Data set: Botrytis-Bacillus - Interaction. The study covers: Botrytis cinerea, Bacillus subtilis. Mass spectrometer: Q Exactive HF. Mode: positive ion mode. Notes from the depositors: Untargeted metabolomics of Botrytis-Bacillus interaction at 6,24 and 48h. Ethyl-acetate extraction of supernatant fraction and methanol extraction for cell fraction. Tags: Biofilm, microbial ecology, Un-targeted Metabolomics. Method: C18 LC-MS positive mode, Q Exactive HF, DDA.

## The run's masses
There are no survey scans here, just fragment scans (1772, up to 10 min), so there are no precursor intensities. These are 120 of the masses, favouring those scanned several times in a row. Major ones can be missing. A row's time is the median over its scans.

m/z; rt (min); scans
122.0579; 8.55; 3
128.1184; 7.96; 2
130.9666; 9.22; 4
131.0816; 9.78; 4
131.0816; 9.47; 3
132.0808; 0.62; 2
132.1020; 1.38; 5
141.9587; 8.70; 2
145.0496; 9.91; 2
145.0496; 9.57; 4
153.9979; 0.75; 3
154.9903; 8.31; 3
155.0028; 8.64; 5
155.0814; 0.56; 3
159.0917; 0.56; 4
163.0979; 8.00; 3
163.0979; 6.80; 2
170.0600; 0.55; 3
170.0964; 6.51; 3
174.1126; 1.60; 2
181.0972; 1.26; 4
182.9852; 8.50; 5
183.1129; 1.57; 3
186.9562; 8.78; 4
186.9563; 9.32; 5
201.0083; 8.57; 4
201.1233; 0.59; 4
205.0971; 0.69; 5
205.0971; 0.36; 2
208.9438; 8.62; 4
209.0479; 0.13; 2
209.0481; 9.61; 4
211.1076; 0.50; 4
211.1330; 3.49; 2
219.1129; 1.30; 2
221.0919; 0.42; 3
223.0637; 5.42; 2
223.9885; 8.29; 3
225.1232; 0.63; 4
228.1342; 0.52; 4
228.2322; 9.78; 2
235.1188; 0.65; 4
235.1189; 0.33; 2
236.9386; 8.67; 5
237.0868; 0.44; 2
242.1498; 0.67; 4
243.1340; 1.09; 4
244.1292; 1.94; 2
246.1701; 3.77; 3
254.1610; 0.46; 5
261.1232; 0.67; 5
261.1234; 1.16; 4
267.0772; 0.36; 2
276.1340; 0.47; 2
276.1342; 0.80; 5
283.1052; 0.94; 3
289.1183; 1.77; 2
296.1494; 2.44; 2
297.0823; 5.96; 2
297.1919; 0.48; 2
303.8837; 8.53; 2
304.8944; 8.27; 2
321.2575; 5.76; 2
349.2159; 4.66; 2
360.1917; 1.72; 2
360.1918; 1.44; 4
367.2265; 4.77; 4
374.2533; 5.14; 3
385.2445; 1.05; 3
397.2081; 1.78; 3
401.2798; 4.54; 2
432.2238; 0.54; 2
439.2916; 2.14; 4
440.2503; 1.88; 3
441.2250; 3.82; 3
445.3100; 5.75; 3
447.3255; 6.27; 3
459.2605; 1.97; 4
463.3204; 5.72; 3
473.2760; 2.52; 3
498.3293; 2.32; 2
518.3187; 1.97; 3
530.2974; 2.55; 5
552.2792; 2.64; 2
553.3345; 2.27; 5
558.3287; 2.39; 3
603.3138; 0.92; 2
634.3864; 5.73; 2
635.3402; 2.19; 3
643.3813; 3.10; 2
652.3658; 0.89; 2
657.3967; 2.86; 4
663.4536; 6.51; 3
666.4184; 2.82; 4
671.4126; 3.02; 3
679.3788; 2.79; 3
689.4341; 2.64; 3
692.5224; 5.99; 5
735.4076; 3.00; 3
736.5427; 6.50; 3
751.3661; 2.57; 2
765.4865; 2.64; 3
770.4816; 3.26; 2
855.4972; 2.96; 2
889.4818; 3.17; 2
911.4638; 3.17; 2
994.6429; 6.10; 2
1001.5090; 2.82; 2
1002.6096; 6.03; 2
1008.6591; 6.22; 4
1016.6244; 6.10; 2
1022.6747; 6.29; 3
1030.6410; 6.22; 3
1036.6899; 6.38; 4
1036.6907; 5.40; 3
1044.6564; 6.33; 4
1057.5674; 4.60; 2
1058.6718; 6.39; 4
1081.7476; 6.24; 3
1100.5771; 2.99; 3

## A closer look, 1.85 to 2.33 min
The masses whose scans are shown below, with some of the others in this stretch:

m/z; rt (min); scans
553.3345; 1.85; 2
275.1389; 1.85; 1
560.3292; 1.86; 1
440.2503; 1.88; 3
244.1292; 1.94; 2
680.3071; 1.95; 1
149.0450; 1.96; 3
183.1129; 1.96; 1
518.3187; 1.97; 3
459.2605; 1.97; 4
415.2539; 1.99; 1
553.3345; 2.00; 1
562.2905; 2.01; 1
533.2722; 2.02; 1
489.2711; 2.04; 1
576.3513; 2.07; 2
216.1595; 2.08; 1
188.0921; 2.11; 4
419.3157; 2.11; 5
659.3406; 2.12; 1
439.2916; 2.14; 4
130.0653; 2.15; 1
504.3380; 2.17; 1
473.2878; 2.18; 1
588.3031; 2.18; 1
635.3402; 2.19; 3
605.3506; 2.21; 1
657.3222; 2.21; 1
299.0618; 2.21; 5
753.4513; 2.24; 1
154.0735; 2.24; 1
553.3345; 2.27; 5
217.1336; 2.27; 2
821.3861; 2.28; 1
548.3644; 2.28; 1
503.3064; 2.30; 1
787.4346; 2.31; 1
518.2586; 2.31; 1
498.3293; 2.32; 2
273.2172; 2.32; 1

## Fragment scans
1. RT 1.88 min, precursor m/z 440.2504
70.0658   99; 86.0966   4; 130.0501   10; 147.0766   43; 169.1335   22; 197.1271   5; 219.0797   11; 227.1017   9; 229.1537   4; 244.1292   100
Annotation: Likely formula C20H33N5O6 ([M+H]+, ion C20H34N5O6+). Class: Polypeptides.
Peak formulas, by exact mass: 70.0658 C4H8N+ | 130.0501 C5H8NO3+ | 147.0766 C5H11N2O3+ | 169.1335 C9H17N2O+ | 219.0797 C14H9N3+• | 244.1292 C10H18N3O4+
Ranked candidates for C20H33N5O6 [M+H]+: CC(C)C(NC(=O)C1CCCN1)C(=O)N1CCCC1C(=O)NC(CCC(N)=O)C(=O)O (in silico), p=0.22 | something else, p=0.78

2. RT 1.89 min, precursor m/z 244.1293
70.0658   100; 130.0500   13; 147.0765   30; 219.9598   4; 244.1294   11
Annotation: Composition C10H18N3O4+; not identified further. Class: Carboxylic acids and derivatives.
Peak formulas, by exact mass: 70.0658 C4H8N+ | 130.0500 C5H8NO3+ | 147.0765 C5H11N2O3+ | 244.1294 precursor

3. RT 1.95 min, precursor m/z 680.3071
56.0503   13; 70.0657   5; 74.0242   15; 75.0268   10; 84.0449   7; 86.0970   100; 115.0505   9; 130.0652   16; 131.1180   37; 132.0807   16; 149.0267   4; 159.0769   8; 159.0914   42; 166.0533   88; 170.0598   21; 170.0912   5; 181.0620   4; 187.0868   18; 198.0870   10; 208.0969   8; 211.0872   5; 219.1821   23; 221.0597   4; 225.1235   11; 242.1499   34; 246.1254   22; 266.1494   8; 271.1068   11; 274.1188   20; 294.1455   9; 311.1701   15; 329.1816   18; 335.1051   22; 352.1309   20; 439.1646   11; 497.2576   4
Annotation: Likely formula C30H45N7O9S ([M+H]+, ion C30H46N7O9S+). Class: Polypeptides.
Peak formulas, by exact mass: 56.0503 C3H6N+ | 70.0657 C4H8N+ | 74.0242 C2H4NO2+ | 75.0268 C3H7S+ | 84.0449 C4H6NO+ | 86.0970 C5H12N+ | 115.0505 C4H7N2O2+ | 130.0652 C9H8N+ | 131.1180 C6H15N2O+ | 132.0807 C9H10N+ | 149.0267 C5H9O3S+ | 159.0769 C6H11N2O3+ | 159.0914 C10H11N2+ | 166.0533 C5H12NO3S+ | 181.0620 C8H9N2O3+ | 187.0868 C11H11N2O+ | 198.0870 C8H12N3O3+ | 219.1821 C9H23N4O2+ | 225.1235 C11H17N2O3+ | 242.1499 C11H20N3O3+ | 266.1494 C13H20N3O3+ | 294.1455 C14H20N3O4+ | 311.1701 C13H27O8+ | 335.1051 C20H11N6+
Ranked candidates for C30H45N7O9S [M+H]+: CC(C)CC(N)C(=O)NC(CCC(N)=O)C(=O)NC(CO)C(=O)NC(Cc1c[nH]c2ccccc12)C(=O)NC(CCS(C)=O)C(=O)O (in silico), p=0.17 | something else, p=0.83

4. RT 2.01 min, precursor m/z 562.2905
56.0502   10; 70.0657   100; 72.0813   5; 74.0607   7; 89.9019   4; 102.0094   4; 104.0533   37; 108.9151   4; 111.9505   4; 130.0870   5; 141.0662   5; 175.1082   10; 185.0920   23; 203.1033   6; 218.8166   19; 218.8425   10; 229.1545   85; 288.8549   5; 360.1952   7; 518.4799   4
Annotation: Likely formula C24H43N5O8S ([M+H]+, ion C24H44N5O8S+).
Peak formulas, by exact mass: 56.0502 C3H6N+ | 70.0657 C4H8N+ | 72.0813 C4H10N+ | 74.0607 C3H8NO+ | 104.0533 C4H10NS+ | 130.0870 C6H12NO2+ | 141.0662 C6H9N2O2+ | 175.1082 C7H15N2O3+ | 185.0920 C8H13N2O3+ | 203.1033 C8H15N2O4+ | 229.1545 C11H21N2O3+ | 360.1952 C16H30N3O4S+
Ranked candidates for C24H43N5O8S [M+H]+: CSCCC(NC(=O)C(NC(=O)C(N)C(C)O)C(C)O)C(=O)N1CCCC1C(=O)NC(CC(C)C)C(=O)O (in silico), p=0.07 | CCC(C)C(NC(=O)C1CCCN1C(=O)C(CCSC)NC(=O)C(NC(=O)C(N)C(C)O)C(C)O)C(=O)O (in silico), p=0.05 | something else, p=0.88

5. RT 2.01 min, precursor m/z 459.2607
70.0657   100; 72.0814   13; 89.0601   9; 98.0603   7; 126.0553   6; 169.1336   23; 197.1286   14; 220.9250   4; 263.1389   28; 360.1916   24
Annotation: Likely formula C24H34N4O5 ([M+H]+, ion C24H35N4O5+). Class: Polypeptides.
Peak formulas, by exact mass: 70.0657 C4H8N+ | 72.0814 C4H10N+ | 98.0603 C5H8NO+ | 126.0553 C6H8NO2+ | 169.1336 C9H17N2O+ | 197.1286 C10H17N2O2+ | 263.1389 C14H19N2O3+ | 360.1916 C19H26N3O4+
Ranked candidates for C24H34N4O5 [M+H]+: CC(C)C(N)C(=O)N1CCCC1C(=O)N1CCCC1C(=O)NC(Cc1ccccc1)C(=O)O (in silico), p=0.22 | something else, p=0.78

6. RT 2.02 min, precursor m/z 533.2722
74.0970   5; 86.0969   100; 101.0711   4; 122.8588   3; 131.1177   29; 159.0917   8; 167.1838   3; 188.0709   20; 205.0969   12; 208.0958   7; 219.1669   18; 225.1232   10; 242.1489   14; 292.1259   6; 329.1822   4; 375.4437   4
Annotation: Likely formula C25H36N6O7 ([M+H]+, ion C25H37N6O7+). Class: Polypeptides.
Peak formulas, by exact mass: 74.0970 C4H12N+ | 86.0969 C5H12N+ | 101.0711 C4H9N2O+ | 131.1177 C6H15N2O+ | 159.0917 C10H11N2+ | 188.0709 C11H10NO2+ | 205.0969 C11H13N2O2+ | 225.1232 C11H17N2O3+ | 242.1489 C9H18N6O2+• | 292.1259 C9H18N5O6+ | 329.1822 C14H25N4O5+
Ranked candidates for C25H36N6O7 [M+H]+: CC(C)CC(N)C(=O)NC(CCC(N)=O)C(=O)NC(CO)C(=O)NC(Cc1c[nH]c2ccccc12)C(=O)O (in silico), p=0.13 | something else, p=0.87

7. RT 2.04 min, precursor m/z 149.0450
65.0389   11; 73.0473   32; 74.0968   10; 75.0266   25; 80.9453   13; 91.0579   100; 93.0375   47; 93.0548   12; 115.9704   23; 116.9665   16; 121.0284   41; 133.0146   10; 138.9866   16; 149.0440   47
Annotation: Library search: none. No confident formula. Low-mass fragments fit 93.0548 C3H9O3+.

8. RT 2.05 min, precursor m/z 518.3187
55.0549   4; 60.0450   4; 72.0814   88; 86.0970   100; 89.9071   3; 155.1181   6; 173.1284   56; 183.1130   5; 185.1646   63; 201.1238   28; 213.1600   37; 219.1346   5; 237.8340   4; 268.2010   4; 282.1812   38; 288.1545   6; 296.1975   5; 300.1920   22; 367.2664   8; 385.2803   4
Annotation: Likely formula C23H43N5O8 ([M+H]+, ion C23H44N5O8+).
Peak formulas, by exact mass: 72.0814 C4H10N+ | 86.0970 C5H12N+ | 155.1181 C8H15N2O+ | 173.1284 C8H17N2O2+ | 183.1130 C9H15N2O2+ | 185.1646 C10H21N2O+ | 201.1238 C9H17N2O3+ | 213.1600 C11H21N2O2+ | 219.1346 C9H19N2O4+ | 282.1812 C14H24N3O3+ | 296.1975 C15H26N3O3+ | 300.1920 C14H26N3O4+

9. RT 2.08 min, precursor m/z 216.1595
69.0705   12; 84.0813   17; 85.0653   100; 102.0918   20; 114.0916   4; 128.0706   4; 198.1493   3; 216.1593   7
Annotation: Likely formula C11H21NO3 ([M+H]+, ion C11H22NO3+).
Peak formulas, by exact mass: 69.0705 C5H9+ | 84.0813 C5H10N+ | 85.0653 C5H9O+ | 102.0918 C5H12NO+ | 216.1593 precursor

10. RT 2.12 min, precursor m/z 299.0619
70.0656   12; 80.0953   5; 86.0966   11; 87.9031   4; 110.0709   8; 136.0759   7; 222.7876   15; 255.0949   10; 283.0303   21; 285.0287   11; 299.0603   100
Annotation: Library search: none. No confident formula. Low-mass fragments fit 86.0966 C5H12N+, 70.0656 C4H8N+.

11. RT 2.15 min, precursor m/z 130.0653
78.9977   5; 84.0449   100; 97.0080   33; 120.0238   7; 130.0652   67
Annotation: Best ion formula, uncertain: C9H8N+. Some main peaks are unassigned, so the spectrum may be mixed.

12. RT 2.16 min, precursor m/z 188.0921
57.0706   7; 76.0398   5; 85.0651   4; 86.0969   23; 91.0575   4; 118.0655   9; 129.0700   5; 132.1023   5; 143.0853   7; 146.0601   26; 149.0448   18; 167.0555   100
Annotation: Likely siloxane background ion.

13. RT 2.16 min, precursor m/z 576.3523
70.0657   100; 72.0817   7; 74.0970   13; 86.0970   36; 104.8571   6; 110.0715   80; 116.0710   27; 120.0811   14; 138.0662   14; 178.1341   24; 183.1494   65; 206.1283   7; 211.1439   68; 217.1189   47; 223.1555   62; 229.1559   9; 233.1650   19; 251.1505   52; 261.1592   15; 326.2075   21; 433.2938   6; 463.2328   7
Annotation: Likely formula C28H45N7O6 ([M+H]+, ion C28H46N7O6+). Class: Polypeptides.
Peak formulas, by exact mass: 70.0657 C4H8N+ | 72.0817 C4H10N+ | 74.0970 C4H12N+ | 86.0970 C5H12N+ | 110.0715 C5H8N3+ | 116.0710 C5H10NO2+ | 120.0811 C8H10N+ | 138.0662 C6H8N3O+ | 178.1341 C10H16N3+ | 183.1494 C10H19N2O+ | 206.1283 C11H16N3O+ | 211.1439 C11H19N2O2+ | 217.1189 C9H17N2O4+ | 223.1555 C11H19N4O+ | 229.1559 C11H21N2O3+ | 233.1650 C14H21N2O+ | 251.1505 C12H19N4O2+ | 326.2075 C16H28N3O4+ | 433.2938 C22H37N6O3+

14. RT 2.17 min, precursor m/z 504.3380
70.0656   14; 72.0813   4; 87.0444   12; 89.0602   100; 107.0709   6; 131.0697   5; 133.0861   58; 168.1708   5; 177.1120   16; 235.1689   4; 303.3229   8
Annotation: [M+NH4]+ of C22H46O11; best candidate, uncertain: CCOCCOCCOCCOCCOCCOCCOCCOCCOCCOCCO. Class: Organooxygen compounds.
Peak formulas, by exact mass: 87.0444 C4H7O2+ | 89.0602 C4H9O2+ | 107.0709 C4H11O3+ | 131.0697 C6H11O3+ | 133.0861 C6H13O3+ | 177.1120 C8H17O4+ | 235.1689 C15H23O2+
Ranked candidates for C22H46O11 [M+NH4]+: CCOCCOCCOCCOCCOCCOCCOCCOCCOCCOCCO, p=0.62 | OCCOCCOCCOCCOCCCCOCCOCCOCCOCCOCCO, p=0.03 | something else, p=0.35

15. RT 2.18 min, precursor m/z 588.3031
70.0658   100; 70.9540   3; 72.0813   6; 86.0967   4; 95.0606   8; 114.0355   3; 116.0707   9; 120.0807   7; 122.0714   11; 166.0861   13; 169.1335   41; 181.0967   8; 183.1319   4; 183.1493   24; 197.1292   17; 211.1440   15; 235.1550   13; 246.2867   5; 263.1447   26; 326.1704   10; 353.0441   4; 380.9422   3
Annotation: Likely formula C29H41N5O8 ([M+H]+, ion C29H42N5O8+).
Peak formulas, by exact mass: 70.0658 C4H8N+ | 72.0813 C4H10N+ | 86.0967 C5H12N+ | 95.0606 C5H7N2+ | 116.0707 C5H10NO2+ | 120.0807 C8H10N+ | 122.0714 C6H8N3+ | 166.0861 C9H12NO2+ | 169.1335 C9H17N2O+ | 181.0967 C9H13N2O2+ | 183.1493 C10H19N2O+ | 197.1292 C10H17N2O2+ | 211.1440 C11H19N2O2+
Ranked candidates for C29H41N5O8 [M+H]+: CC(C)C(NC(=O)C1CCCN1)C(=O)NC(CCC(=O)O)C(=O)N1CCCC1C(=O)NC(Cc1ccccc1)C(=O)O, p=0.50 | something else, p=0.50

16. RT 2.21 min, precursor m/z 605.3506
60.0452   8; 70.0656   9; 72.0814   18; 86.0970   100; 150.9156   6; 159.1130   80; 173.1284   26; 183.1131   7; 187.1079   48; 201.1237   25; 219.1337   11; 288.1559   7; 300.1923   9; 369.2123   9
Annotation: Likely formula C26H48N6O10 ([M+H]+, ion C26H49N6O10+).
Peak formulas, by exact mass: 60.0452 C2H6NO+ | 70.0656 C4H8N+ | 72.0814 C4H10N+ | 86.0970 C5H12N+ | 159.1130 C7H15N2O2+ | 173.1284 C8H17N2O2+ | 183.1131 C9H15N2O2+ | 187.1079 C8H15N2O3+ | 201.1237 C9H17N2O3+ | 219.1337 C9H19N2O4+ | 288.1559 C12H22N3O5+ | 300.1923 C14H26N3O4+ | 369.2123 C16H33O9+
Ranked candidates for C26H48N6O10 [M+H]+: CC(C)CC(NC(=O)C(CO)NC(=O)C(CC(C)C)NC(=O)C(NC(=O)C(N)CO)C(C)C)C(=O)NC(CO)C(=O)O, p=0.17 | something else, p=0.83

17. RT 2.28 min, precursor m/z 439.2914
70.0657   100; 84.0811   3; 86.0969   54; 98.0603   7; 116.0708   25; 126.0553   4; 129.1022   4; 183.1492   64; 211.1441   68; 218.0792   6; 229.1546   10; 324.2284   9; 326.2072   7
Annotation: Likely formula C22H38N4O5 ([M+H]+, ion C22H39N4O5+). Class: Polypeptides.
Peak formulas, by exact mass: 70.0657 C4H8N+ | 86.0969 C5H12N+ | 98.0603 C5H8NO+ | 116.0708 C5H10NO2+ | 126.0553 C6H8NO2+ | 183.1492 C10H19N2O+ | 211.1441 C11H19N2O2+ | 229.1546 C11H21N2O3+ | 324.2284 C17H30N3O3+ | 326.2072 C16H28N3O4+
Ranked candidates for C22H38N4O5 [M+H]+: CC(C)CC(N)C(=O)N1CCCC1C(=O)N1CCCC1C(=O)NC(CC(C)C)C(=O)O, p=0.04 | CCC(C)C(NC(=O)C1CCCN1C(=O)C1CCCN1C(=O)C(N)CC(C)C)C(=O)O (in silico), p=0.04 | CCC(C)C(N)C(=O)N1CCCC1C(=O)N1CCCC1C(=O)NC(C(=O)O)C(C)CC (in silico), p=0.03 | CCC(C)C(N)C(=O)N1CCCC1C(=O)N1CCCC1C(=O)NC(CC(C)C)C(=O)O (in silico), p=0.03 | something else, p=0.86

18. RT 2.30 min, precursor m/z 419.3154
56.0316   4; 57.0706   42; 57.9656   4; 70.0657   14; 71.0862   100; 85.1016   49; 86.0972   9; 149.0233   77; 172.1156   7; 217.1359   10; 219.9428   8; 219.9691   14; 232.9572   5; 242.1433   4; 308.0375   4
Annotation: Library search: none. No confident formula. Low-mass fragments fit 85.1016 C6H13+, 71.0862 C5H11+, 70.0657 C4H8N+.

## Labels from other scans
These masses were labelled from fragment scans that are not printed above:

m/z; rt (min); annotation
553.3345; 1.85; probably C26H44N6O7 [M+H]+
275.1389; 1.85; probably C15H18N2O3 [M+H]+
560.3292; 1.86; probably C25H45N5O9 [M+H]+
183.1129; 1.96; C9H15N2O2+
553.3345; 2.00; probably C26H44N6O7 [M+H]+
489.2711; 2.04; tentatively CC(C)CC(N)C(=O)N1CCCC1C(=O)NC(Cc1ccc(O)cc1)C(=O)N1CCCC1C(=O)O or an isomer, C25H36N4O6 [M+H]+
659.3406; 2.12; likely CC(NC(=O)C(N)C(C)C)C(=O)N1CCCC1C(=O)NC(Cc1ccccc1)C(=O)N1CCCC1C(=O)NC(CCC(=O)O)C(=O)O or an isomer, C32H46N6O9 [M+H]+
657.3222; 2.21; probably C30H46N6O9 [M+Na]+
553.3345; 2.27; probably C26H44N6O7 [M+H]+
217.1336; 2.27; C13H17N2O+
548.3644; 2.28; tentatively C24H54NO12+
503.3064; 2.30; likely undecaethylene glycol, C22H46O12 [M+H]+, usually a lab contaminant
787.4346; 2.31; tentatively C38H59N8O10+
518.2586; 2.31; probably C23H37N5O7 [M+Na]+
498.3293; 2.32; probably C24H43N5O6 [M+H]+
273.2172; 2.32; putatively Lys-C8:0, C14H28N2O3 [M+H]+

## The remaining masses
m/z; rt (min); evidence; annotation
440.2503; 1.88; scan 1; probably C20H33N5O6 [M+H]+
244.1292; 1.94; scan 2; C10H18N3O4+
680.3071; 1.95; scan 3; probably C30H45N7O9S [M+H]+
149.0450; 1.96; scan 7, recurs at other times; unknown (perhaps background, or a peak's tail)
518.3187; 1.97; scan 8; probably C23H43N5O8 [M+H]+
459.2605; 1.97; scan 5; probably C24H34N4O5 [M+H]+
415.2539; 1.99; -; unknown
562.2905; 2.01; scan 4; probably C24H43N5O8S [M+H]+
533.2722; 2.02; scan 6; probably C25H36N6O7 [M+H]+
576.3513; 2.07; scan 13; probably C28H45N7O6 [M+H]+
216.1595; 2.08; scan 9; probably C11H21NO3 [M+H]+
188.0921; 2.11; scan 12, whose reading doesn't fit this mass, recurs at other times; unknown (perhaps background, or a peak's tail)
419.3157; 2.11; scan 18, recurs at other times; unknown (perhaps background, or a peak's tail)
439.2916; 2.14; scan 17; probably C22H38N4O5 [M+H]+
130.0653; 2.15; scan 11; tentatively C9H8N+ (the spectrum may be mixed)
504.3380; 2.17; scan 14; tentatively CCOCCOCCOCCOCCOCCOCCOCCOCCOCCOCCO, C22H46O11 [M+NH4]+, usually a lab contaminant
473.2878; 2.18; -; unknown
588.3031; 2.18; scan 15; probably C29H41N5O8 [M+H]+
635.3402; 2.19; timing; probably [M+H]+ of the molecule that gives 657.3222 (C30H46N6O9)
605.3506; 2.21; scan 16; probably C26H48N6O10 [M+H]+
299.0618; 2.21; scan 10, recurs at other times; unknown (perhaps background, or a peak's tail)
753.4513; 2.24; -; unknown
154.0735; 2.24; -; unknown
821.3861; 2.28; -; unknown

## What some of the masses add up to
- At 2.21 min, 2 masses probably come from one molecule, C30H46N6O9: 657.3222 [M+Na]+ and 635.3402 [M+H]+.